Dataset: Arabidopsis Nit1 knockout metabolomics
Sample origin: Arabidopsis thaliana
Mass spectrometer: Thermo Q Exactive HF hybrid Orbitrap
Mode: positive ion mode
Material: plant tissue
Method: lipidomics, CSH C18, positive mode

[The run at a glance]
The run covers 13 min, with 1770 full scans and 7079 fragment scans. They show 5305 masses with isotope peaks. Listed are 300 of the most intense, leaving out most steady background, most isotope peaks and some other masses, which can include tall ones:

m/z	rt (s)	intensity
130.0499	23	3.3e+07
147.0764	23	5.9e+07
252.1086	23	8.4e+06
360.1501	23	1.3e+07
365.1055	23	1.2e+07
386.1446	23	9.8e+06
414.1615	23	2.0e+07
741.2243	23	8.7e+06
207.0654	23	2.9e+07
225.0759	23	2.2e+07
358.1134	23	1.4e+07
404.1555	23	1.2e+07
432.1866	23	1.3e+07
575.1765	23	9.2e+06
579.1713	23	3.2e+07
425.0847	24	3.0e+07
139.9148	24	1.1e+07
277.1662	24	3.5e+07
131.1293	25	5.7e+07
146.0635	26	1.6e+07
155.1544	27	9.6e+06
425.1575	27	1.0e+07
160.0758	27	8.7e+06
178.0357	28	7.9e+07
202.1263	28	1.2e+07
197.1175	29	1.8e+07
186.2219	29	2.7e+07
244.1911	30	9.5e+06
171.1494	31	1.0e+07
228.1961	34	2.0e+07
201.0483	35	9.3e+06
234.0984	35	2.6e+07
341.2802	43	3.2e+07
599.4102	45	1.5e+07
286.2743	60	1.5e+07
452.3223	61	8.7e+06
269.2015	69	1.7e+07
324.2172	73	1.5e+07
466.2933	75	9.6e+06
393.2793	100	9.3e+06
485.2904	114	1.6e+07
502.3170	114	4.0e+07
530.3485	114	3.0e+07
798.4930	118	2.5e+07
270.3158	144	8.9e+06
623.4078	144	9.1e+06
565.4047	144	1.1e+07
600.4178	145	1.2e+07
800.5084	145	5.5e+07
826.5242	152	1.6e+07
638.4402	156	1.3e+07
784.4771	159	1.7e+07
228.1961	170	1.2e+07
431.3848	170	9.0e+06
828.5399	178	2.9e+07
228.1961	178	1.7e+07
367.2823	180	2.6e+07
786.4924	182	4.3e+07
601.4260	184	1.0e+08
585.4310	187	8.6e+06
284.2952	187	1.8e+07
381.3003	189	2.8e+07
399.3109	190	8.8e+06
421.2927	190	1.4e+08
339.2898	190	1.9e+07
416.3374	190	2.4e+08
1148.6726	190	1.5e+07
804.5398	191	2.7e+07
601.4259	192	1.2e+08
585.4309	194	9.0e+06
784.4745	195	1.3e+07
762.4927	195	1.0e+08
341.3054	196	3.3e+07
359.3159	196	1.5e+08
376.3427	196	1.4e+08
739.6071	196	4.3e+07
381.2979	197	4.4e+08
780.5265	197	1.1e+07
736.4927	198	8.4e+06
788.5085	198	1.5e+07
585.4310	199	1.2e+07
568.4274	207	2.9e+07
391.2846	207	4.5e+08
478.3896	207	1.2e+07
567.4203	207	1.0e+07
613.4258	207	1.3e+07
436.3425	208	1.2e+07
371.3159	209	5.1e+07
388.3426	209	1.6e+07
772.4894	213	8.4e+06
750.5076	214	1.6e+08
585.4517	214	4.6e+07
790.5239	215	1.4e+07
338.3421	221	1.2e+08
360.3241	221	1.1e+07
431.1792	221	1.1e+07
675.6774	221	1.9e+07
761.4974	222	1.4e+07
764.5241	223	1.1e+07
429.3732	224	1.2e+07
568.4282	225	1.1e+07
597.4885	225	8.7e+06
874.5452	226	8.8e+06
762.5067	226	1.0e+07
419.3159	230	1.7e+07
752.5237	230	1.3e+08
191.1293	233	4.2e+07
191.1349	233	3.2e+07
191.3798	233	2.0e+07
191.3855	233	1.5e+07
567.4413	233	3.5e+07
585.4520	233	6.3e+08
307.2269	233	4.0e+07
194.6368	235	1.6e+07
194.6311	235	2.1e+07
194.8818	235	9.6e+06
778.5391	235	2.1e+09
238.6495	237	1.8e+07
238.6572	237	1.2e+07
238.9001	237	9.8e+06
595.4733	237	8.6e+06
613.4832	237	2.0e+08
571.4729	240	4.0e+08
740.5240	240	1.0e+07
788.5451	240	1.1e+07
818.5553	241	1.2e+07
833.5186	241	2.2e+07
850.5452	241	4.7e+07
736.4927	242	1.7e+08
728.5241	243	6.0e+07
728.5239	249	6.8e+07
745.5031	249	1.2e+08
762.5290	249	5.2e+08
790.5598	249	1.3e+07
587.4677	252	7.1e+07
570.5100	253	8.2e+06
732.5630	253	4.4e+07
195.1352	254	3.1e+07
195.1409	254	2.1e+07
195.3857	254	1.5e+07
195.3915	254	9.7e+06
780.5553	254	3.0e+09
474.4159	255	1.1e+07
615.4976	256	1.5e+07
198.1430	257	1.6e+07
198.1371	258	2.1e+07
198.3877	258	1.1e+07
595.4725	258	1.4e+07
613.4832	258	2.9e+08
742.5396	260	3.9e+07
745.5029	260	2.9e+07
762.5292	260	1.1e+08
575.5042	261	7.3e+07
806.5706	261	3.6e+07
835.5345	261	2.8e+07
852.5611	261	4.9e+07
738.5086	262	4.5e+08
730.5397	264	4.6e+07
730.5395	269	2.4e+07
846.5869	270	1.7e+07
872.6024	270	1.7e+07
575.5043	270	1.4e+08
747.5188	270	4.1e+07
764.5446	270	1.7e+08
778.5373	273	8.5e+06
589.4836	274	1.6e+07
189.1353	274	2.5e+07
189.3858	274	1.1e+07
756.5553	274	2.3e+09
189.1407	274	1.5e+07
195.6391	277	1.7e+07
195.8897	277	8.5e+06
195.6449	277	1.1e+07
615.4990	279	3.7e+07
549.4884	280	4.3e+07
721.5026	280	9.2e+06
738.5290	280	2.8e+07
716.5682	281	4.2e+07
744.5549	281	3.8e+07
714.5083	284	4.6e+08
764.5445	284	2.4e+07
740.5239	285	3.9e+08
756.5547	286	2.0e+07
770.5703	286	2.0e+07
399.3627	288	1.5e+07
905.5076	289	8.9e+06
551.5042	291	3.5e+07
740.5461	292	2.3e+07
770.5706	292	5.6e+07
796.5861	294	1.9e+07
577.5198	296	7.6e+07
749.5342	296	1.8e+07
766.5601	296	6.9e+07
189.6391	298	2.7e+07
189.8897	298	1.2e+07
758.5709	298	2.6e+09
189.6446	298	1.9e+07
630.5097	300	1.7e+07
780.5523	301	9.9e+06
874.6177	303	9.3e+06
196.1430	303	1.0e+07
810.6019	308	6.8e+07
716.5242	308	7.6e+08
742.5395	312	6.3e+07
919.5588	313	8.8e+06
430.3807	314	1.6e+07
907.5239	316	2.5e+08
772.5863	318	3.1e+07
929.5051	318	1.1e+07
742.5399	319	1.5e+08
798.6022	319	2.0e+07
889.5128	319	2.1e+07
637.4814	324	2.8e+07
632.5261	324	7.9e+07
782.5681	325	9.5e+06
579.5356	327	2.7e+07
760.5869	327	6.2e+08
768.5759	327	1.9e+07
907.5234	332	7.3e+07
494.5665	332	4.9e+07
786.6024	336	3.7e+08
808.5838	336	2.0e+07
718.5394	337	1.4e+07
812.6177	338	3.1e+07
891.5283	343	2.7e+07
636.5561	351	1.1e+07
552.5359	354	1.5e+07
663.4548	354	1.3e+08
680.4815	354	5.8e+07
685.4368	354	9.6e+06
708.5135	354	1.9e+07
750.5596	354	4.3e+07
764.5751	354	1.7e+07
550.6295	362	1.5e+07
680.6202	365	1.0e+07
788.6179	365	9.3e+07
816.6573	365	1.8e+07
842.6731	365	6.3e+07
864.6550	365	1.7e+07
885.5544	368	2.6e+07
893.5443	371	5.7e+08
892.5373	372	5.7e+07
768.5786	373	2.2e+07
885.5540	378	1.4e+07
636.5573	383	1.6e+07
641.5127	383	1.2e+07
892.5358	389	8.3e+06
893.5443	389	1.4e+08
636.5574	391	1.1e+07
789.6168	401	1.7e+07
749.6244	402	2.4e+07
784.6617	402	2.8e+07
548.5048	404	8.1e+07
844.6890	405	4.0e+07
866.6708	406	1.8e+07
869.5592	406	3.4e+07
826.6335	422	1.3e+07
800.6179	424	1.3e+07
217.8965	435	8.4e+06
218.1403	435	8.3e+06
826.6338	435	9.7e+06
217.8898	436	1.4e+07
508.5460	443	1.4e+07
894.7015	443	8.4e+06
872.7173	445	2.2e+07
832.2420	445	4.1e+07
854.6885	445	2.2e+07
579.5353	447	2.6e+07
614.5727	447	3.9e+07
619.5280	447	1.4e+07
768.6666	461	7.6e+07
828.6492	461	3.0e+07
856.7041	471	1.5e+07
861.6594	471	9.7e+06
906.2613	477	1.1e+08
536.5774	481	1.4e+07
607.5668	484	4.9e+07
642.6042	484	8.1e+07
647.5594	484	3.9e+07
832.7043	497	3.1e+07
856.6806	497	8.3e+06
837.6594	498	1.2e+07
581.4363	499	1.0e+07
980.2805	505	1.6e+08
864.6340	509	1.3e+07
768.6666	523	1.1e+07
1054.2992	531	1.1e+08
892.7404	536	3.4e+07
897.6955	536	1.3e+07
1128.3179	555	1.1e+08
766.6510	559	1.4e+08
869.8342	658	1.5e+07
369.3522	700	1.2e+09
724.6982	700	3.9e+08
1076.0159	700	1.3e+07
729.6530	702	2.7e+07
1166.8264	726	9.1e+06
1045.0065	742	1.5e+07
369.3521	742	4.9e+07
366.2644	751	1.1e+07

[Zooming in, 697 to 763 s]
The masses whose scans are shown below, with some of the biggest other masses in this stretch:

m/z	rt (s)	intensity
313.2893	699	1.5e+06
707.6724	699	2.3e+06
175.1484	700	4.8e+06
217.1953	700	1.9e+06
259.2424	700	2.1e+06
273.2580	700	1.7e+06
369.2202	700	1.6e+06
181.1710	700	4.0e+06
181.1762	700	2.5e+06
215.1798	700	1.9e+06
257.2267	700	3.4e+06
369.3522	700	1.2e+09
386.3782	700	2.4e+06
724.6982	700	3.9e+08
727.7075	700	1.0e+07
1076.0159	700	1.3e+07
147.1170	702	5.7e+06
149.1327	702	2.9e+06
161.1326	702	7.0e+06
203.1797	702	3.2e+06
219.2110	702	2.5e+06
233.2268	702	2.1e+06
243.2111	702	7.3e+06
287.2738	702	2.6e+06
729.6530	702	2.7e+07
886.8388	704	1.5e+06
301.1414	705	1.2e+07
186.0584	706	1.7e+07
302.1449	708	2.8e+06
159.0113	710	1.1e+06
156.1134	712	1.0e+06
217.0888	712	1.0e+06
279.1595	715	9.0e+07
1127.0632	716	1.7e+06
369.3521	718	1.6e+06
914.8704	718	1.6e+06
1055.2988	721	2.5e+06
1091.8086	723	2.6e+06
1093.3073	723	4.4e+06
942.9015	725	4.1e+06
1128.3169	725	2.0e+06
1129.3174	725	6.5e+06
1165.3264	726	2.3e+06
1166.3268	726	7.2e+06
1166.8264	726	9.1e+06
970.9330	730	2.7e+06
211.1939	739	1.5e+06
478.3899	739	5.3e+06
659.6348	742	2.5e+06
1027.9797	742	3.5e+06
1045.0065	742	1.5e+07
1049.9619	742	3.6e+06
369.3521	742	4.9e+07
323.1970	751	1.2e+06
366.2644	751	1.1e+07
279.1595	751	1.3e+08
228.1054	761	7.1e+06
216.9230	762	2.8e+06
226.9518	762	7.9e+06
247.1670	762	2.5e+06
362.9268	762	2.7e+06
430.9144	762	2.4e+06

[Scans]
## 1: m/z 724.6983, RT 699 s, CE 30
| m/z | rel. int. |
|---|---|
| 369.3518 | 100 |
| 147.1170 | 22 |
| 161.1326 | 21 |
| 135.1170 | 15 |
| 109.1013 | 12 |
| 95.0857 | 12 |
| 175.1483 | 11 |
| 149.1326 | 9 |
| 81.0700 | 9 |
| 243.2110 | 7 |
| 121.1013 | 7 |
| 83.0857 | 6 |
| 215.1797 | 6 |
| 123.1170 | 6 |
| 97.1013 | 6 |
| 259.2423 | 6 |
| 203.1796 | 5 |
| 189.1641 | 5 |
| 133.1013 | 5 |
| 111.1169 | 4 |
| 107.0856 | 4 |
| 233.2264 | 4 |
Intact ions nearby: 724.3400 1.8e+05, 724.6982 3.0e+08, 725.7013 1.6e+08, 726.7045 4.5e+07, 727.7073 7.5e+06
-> Lipid: CE 22:1 (C49H86O2, [M+NH4]+). The chain is known only by its carbons and double bonds.
Peak assignments:
369.3518: C27H45+
259.2423: C19H31+
243.2110: C18H27+
233.2264: C17H29+
215.1797: C16H23+
203.1796: C15H23+
189.1641: C14H21+
175.1483: C13H19+
161.1326: C12H17+
149.1326: C11H17+
147.1170: C11H15+
135.1170: C10H15+
133.1013: C10H13+
123.1170: C9H15+
121.1013: C9H13+
111.1169: C8H15+
109.1013: C8H13+
107.0856: C8H11+
97.1013: C7H13+
95.0857: C7H11+
83.0857: C6H11+
81.0700: C6H9+

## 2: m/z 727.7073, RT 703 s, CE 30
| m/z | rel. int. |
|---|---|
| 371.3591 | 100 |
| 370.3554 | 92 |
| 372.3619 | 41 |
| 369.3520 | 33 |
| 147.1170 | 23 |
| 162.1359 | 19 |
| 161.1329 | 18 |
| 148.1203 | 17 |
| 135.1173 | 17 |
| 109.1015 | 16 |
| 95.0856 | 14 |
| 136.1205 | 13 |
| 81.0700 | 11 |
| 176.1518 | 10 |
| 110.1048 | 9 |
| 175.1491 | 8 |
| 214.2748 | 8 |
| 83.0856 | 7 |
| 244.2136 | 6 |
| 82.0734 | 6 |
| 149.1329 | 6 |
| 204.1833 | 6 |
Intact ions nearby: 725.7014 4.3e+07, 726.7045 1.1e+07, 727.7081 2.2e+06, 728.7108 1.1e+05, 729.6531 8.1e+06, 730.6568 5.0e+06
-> Fragments with one fitting formula: 161.1329 C12H17+, 149.1329 C11H17+, 147.1170 C11H15+, 135.1173 C10H15+, 109.1015 C8H13+, 95.0856 C7H11+, 83.0856 C6H11+, 81.0700 C6H9+. No confident formula. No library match.

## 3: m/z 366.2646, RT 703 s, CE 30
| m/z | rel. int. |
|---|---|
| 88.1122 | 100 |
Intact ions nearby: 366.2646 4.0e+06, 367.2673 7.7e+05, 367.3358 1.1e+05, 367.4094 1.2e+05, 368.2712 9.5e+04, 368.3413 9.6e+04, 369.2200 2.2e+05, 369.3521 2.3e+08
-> Composition C21H36NO4+; not identified further. A better scan would help confirm this.
Peak assignments:
88.1122: C5H14N+

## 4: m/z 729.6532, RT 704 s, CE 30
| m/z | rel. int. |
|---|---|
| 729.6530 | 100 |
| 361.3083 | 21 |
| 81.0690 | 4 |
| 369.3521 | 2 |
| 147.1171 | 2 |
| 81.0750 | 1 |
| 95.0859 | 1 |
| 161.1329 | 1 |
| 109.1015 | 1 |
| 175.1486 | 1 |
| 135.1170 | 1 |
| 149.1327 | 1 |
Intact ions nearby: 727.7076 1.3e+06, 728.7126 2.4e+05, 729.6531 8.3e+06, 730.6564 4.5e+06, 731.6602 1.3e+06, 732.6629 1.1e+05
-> Comes out with scan 1, and the two masses fit one molecule, C49H86O2, as [M+NH4]+ there and [M+Na]+ here. Tentatively the lipid CE 22:1 (C49H86O2, [M+Na]+).
Peak assignments:
729.6530: C49H86NaO2+ precursor
369.3521: C27H45+
361.3083: C22H42NaO2+
175.1486: C13H19+
161.1329: C12H17+
147.1171: C11H15+
135.1170: C10H15+
109.1015: C8H13+
95.0859: C7H11+
81.0690: C6H9+

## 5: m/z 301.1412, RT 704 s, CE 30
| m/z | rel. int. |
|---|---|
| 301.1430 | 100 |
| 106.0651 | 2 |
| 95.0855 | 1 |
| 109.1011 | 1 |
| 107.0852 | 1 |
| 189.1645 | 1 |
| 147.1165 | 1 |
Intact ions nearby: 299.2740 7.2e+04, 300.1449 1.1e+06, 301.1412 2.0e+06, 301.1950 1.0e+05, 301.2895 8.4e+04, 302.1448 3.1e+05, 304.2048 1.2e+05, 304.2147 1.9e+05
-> Composition C16H22NaO4+; not identified further. Likely class: Benzene and substituted derivatives. Another ion of the same compound would help confirm this.
Peak assignments:
301.1430: C16H22NaO4+ precursor
189.1645: C14H21+
147.1165: C11H15+
109.1011: C8H13+
107.0852: C8H11+
95.0855: C7H11+

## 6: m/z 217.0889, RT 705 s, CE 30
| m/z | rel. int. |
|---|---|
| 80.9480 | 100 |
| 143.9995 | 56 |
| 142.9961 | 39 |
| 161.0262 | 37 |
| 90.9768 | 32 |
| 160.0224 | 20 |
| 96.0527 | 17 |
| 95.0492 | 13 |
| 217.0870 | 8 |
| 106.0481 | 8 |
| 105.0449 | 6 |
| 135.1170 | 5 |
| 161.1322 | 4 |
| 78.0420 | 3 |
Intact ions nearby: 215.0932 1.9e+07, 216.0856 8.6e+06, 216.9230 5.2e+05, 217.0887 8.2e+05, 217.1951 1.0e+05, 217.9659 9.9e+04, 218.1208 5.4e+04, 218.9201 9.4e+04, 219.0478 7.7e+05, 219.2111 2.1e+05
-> Neutral losses: C4H8 to 161.0262. Fragments with one fitting formula: 135.1170 C10H15+, 95.0492 C6H7O+. No confident formula. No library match.

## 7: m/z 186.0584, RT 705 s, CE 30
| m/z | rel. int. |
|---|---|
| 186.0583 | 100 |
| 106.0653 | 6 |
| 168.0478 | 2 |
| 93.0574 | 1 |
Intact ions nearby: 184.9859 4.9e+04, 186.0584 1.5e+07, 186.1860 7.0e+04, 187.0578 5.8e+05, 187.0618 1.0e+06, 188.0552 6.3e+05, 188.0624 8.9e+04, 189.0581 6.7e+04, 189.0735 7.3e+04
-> Best ion formula, uncertain: C8H12NO2S+. The call may need more than this one scan.
Peak assignments:
186.0583: C8H12NO2S+ precursor
168.0478: C8H10NOS+
106.0653: C7H8N+
93.0574: C6H7N+•

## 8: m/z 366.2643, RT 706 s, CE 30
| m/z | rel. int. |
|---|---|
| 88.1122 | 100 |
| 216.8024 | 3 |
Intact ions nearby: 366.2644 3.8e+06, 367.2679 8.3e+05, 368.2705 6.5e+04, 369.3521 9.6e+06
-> Composition C21H36NO4+; not identified further. A better scan would help confirm this.
Peak assignments:
88.1122: C5H14N+

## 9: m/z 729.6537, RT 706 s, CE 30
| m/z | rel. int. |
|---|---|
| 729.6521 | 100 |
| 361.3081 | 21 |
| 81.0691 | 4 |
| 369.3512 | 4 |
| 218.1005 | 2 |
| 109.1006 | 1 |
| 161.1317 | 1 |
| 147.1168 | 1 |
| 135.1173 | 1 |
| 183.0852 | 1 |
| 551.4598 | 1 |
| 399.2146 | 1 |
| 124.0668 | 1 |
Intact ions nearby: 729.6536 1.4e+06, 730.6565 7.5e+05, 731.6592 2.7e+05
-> Elutes with scan 1, and together they fit one molecule, C49H86O2, as [M+NH4]+ there and [M+Na]+ here. Tentatively the lipid CE 22:1 (C49H86O2, [M+Na]+).
Peak assignments:
729.6521: C49H86NaO2+ precursor
369.3512: C27H45+
361.3081: C22H42NaO2+
147.1168: C11H15+
135.1173: C10H15+
109.1006: C8H13+
81.0691: C6H9+

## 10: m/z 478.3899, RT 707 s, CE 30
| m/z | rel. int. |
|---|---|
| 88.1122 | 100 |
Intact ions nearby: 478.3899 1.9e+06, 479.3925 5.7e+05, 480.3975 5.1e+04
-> Best ion formula, uncertain: C29H52NO4+.
Peak assignments:
88.1122: C5H14N+

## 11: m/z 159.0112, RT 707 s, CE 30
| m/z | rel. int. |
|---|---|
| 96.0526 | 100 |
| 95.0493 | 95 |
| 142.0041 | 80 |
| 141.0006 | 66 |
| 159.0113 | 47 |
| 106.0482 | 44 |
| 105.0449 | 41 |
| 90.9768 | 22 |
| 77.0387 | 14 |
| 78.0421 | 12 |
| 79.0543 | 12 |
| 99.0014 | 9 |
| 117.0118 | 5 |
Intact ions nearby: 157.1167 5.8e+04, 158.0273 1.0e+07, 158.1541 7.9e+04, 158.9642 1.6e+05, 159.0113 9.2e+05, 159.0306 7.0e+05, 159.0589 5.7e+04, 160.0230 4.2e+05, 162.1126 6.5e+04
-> Composition C6H7O3S+; not identified further. Much of the strong signal is not assigned to this ion.

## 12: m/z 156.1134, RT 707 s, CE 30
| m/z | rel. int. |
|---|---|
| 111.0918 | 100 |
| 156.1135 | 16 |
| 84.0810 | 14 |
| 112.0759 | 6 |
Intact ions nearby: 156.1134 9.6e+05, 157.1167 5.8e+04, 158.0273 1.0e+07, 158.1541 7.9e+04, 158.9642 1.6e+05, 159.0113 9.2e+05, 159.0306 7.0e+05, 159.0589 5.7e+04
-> Likely formula C7H13N3O ([M+H]+, ion C7H14N3O+). Likely class: Carboxylic acids and derivatives.
Peak assignments:
156.1135: C7H14N3O+ precursor
112.0759: C6H10NO+
111.0918: C6H11N2+
84.0810: C5H10N+

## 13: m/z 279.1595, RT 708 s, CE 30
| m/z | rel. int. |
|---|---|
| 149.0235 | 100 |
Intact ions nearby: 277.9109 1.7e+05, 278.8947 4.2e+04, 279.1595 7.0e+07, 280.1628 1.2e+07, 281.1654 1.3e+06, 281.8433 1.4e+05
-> [M+H]+ of C16H22O4; a weak lead is Dibutyl phthalate, CCCCOC(=O)c1ccccc1C(=O)OCCCC or something close to it. Likely class: Benzene and substituted derivatives.
Possible structures for C16H22O4 [M+H]+ (probability):
0.48 Dibutyl phthalate, CCCCOC(=O)c1ccccc1C(=O)OCCCC
0.07 Diisobutyl phthalate, CC(C)COC(=O)c1ccccc1C(=O)OCC(C)C
0.05 Octyl hydrogen phthalate, CCCCCCCCOC(=O)c1ccccc1C(=O)O
0.04 MEHP, CCCCC(CC)COC(=O)c1ccccc1C(=O)O
0.36 something else
Peak assignments:
149.0235: C8H5O3+

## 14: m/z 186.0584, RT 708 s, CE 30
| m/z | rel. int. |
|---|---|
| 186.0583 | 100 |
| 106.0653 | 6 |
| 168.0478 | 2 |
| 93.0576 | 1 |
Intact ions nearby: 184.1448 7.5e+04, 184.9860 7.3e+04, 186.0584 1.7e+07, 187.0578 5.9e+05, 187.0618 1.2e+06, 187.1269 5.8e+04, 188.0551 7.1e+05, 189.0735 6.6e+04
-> Best ion formula, uncertain: C8H12NO2S+. The call may need more than this one scan.
Peak assignments:
186.0583: C8H12NO2S+ precursor
168.0478: C8H10NOS+
106.0653: C7H8N+
93.0576: C6H7N+•

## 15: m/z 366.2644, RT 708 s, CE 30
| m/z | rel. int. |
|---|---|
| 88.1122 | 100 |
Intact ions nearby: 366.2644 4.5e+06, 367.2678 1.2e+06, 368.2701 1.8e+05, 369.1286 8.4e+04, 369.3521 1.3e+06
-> Best ion formula, uncertain: C21H36NO4+.
Peak assignments:
88.1122: C5H14N+

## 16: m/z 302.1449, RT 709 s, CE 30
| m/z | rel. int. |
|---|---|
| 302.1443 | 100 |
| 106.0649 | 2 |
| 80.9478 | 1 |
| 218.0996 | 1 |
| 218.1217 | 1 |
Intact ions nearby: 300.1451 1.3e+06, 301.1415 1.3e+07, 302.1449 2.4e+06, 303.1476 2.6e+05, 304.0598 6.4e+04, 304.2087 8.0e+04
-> Best ion formula, uncertain: C16H22NaO4+. What was isolated is the M+1 isotope of that ion.

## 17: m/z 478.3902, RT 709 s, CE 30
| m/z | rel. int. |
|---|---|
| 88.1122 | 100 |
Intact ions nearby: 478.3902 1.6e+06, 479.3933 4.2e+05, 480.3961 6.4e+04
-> Best ion formula, uncertain: C29H52NO4+. Likely class: Steroids and steroid derivatives.
Peak assignments:
88.1122: C5H14N+

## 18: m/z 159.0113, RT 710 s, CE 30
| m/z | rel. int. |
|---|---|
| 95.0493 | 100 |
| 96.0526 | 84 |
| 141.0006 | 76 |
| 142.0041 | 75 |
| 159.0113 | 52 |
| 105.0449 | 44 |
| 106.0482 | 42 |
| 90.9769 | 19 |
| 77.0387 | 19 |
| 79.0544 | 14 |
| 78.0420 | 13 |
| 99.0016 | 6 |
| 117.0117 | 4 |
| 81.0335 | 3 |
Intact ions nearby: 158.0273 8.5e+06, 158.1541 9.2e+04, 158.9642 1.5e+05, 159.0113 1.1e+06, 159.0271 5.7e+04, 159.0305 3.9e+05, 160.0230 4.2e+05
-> Best structure, with high confidence: Benzenesulfonic acid, O=S(=O)(O)c1ccccc1 (C6H6O3S, [M+H]+). Much of the strong signal is not assigned to this ion.

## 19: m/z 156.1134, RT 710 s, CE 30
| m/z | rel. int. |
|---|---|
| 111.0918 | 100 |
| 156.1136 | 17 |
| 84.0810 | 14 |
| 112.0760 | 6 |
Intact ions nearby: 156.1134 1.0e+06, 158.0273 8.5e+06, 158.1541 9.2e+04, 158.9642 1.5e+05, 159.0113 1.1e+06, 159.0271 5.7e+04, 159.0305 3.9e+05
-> Likely formula C7H13N3O ([M+H]+, ion C7H14N3O+). Likely class: Carboxylic acids and derivatives.
Peak assignments:
156.1136: C7H14N3O+ precursor
112.0760: C6H10NO+
111.0918: C6H11N2+
84.0810: C5H10N+

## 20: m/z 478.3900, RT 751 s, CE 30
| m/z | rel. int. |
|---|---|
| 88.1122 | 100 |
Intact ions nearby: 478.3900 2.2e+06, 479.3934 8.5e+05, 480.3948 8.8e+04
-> Best ion formula, uncertain: C29H52NO4+. Likely class: Steroids and steroid derivatives. A better scan would help confirm this.
Peak assignments:
88.1122: C5H14N+

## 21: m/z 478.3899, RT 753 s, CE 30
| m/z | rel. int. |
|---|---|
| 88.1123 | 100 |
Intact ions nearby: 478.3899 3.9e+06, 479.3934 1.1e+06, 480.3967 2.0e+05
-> Composition C29H52NO4+; not identified further. Likely class: Steroids and steroid derivatives. A better scan would help confirm this.
Peak assignments:
88.1123: C5H14N+

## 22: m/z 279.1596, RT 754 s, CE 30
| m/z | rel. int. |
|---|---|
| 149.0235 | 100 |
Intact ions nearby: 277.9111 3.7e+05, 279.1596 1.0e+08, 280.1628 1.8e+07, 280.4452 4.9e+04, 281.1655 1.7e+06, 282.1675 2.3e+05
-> [M+H]+ of C16H22O4; a weak lead is Dibutyl phthalate, CCCCOC(=O)c1ccccc1C(=O)OCCCC or something close to it. Likely class: Benzene and substituted derivatives.
Possible structures for C16H22O4 [M+H]+ (probability):
0.47 Dibutyl phthalate, CCCCOC(=O)c1ccccc1C(=O)OCCCC
0.07 Diisobutyl phthalate, CC(C)COC(=O)c1ccccc1C(=O)OCC(C)C
0.05 Octyl hydrogen phthalate, CCCCCCCCOC(=O)c1ccccc1C(=O)O
0.04 MEHP, CCCCC(CC)COC(=O)c1ccccc1C(=O)O
0.37 something else
Peak assignments:
149.0235: C8H5O3+

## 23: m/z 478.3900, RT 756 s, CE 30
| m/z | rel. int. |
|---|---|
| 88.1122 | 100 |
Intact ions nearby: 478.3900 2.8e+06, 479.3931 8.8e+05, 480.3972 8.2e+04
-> Composition C29H52NO4+; not identified further. Likely class: Steroids and steroid derivatives. A better scan would help confirm this.
Peak assignments:
88.1122: C5H14N+

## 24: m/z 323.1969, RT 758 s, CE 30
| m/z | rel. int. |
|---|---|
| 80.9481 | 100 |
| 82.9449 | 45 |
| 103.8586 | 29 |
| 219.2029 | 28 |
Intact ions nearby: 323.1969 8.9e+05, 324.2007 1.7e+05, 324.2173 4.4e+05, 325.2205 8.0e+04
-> Best ion formula, uncertain: C17H27N2O4+. Much of the strong signal is not assigned to this ion.

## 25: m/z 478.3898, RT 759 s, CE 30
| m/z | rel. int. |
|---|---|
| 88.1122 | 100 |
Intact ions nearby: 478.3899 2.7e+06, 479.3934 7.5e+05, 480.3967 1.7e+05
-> Best ion formula, uncertain: C29H52NO4+. Likely class: Steroids and steroid derivatives.
Peak assignments:
88.1122: C5H14N+

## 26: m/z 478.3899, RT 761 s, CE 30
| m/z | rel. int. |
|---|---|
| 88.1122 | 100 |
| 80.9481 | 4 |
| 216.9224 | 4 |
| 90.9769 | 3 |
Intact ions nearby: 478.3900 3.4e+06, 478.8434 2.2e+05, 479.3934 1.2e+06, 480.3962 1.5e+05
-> Best ion formula, uncertain: C29H52NO4+.
Peak assignments:
88.1122: C5H14N+

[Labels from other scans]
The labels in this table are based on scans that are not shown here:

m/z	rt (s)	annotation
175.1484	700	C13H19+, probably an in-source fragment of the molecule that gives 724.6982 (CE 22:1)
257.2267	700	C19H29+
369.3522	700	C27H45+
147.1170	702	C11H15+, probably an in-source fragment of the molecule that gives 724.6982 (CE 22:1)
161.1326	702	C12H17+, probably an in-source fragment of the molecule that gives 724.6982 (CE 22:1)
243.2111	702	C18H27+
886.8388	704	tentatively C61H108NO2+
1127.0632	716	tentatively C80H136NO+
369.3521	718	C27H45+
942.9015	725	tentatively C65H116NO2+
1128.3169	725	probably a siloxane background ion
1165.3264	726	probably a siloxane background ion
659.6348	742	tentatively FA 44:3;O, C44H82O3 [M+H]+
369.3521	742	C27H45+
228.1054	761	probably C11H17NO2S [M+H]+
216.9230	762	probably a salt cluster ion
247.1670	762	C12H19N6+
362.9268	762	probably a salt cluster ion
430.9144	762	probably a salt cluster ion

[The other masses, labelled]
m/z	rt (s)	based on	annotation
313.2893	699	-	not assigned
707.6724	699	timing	probably [M+H]+ of the molecule that gives 724.6982 (CE 22:1)
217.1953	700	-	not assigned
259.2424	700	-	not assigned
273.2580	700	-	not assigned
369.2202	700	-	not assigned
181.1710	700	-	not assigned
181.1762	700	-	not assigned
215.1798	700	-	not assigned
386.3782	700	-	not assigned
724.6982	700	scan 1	CE 22:1, C49H86O2 [M+NH4]+
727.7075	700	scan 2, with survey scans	probably an isotope peak of 724.6982
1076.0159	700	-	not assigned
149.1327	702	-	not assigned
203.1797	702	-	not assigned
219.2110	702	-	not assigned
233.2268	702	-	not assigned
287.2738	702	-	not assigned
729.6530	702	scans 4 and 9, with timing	probably [M+Na]+ of the molecule that gives 724.6982 (CE 22:1)
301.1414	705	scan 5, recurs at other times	probably C16H22NaO4+ (perhaps background, or a peak's tail)
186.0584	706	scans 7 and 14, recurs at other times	tentatively C8H12NO2S+ (perhaps background, or a peak's tail)
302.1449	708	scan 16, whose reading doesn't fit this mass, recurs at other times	not assigned (perhaps background, or a peak's tail)
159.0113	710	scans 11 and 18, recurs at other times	likely Benzenesulfonic acid, C6H6O3S [M+H]+ (the spectrum may be mixed), usually a lab contaminant (perhaps background, or a peak's tail)
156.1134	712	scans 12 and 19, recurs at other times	probably C7H13N3O [M+H]+ (perhaps background, or a peak's tail)
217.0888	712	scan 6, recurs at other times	not assigned (perhaps background, or a peak's tail)
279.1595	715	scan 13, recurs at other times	tentatively Dibutyl phthalate or an isomer, C16H22O4 [M+H]+, usually a lab contaminant (perhaps background, or a peak's tail)
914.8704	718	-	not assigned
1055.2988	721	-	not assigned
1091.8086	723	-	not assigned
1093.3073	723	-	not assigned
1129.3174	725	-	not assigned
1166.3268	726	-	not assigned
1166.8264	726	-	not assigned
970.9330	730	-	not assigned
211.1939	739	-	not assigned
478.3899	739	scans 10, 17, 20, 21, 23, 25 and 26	tentatively C29H52NO4+
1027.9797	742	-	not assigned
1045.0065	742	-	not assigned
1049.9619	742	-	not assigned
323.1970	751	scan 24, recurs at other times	tentatively C17H27N2O4+ (the spectrum may be mixed) (perhaps background, or a peak's tail)
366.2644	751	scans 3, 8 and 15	probably C21H36NO4+
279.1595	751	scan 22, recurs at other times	tentatively Dibutyl phthalate or an isomer, C16H22O4 [M+H]+, usually a lab contaminant (perhaps background, or a peak's tail)
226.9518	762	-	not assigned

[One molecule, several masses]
- At 700 s, 6 masses probably come from one molecule, CE 22:1 (C49H86O2): 724.6982 [M+NH4]+, 707.6724 [M+H]+, 729.6530 [M+Na]+, 147.1170 fragment, 161.1326 fragment and 175.1484 fragment.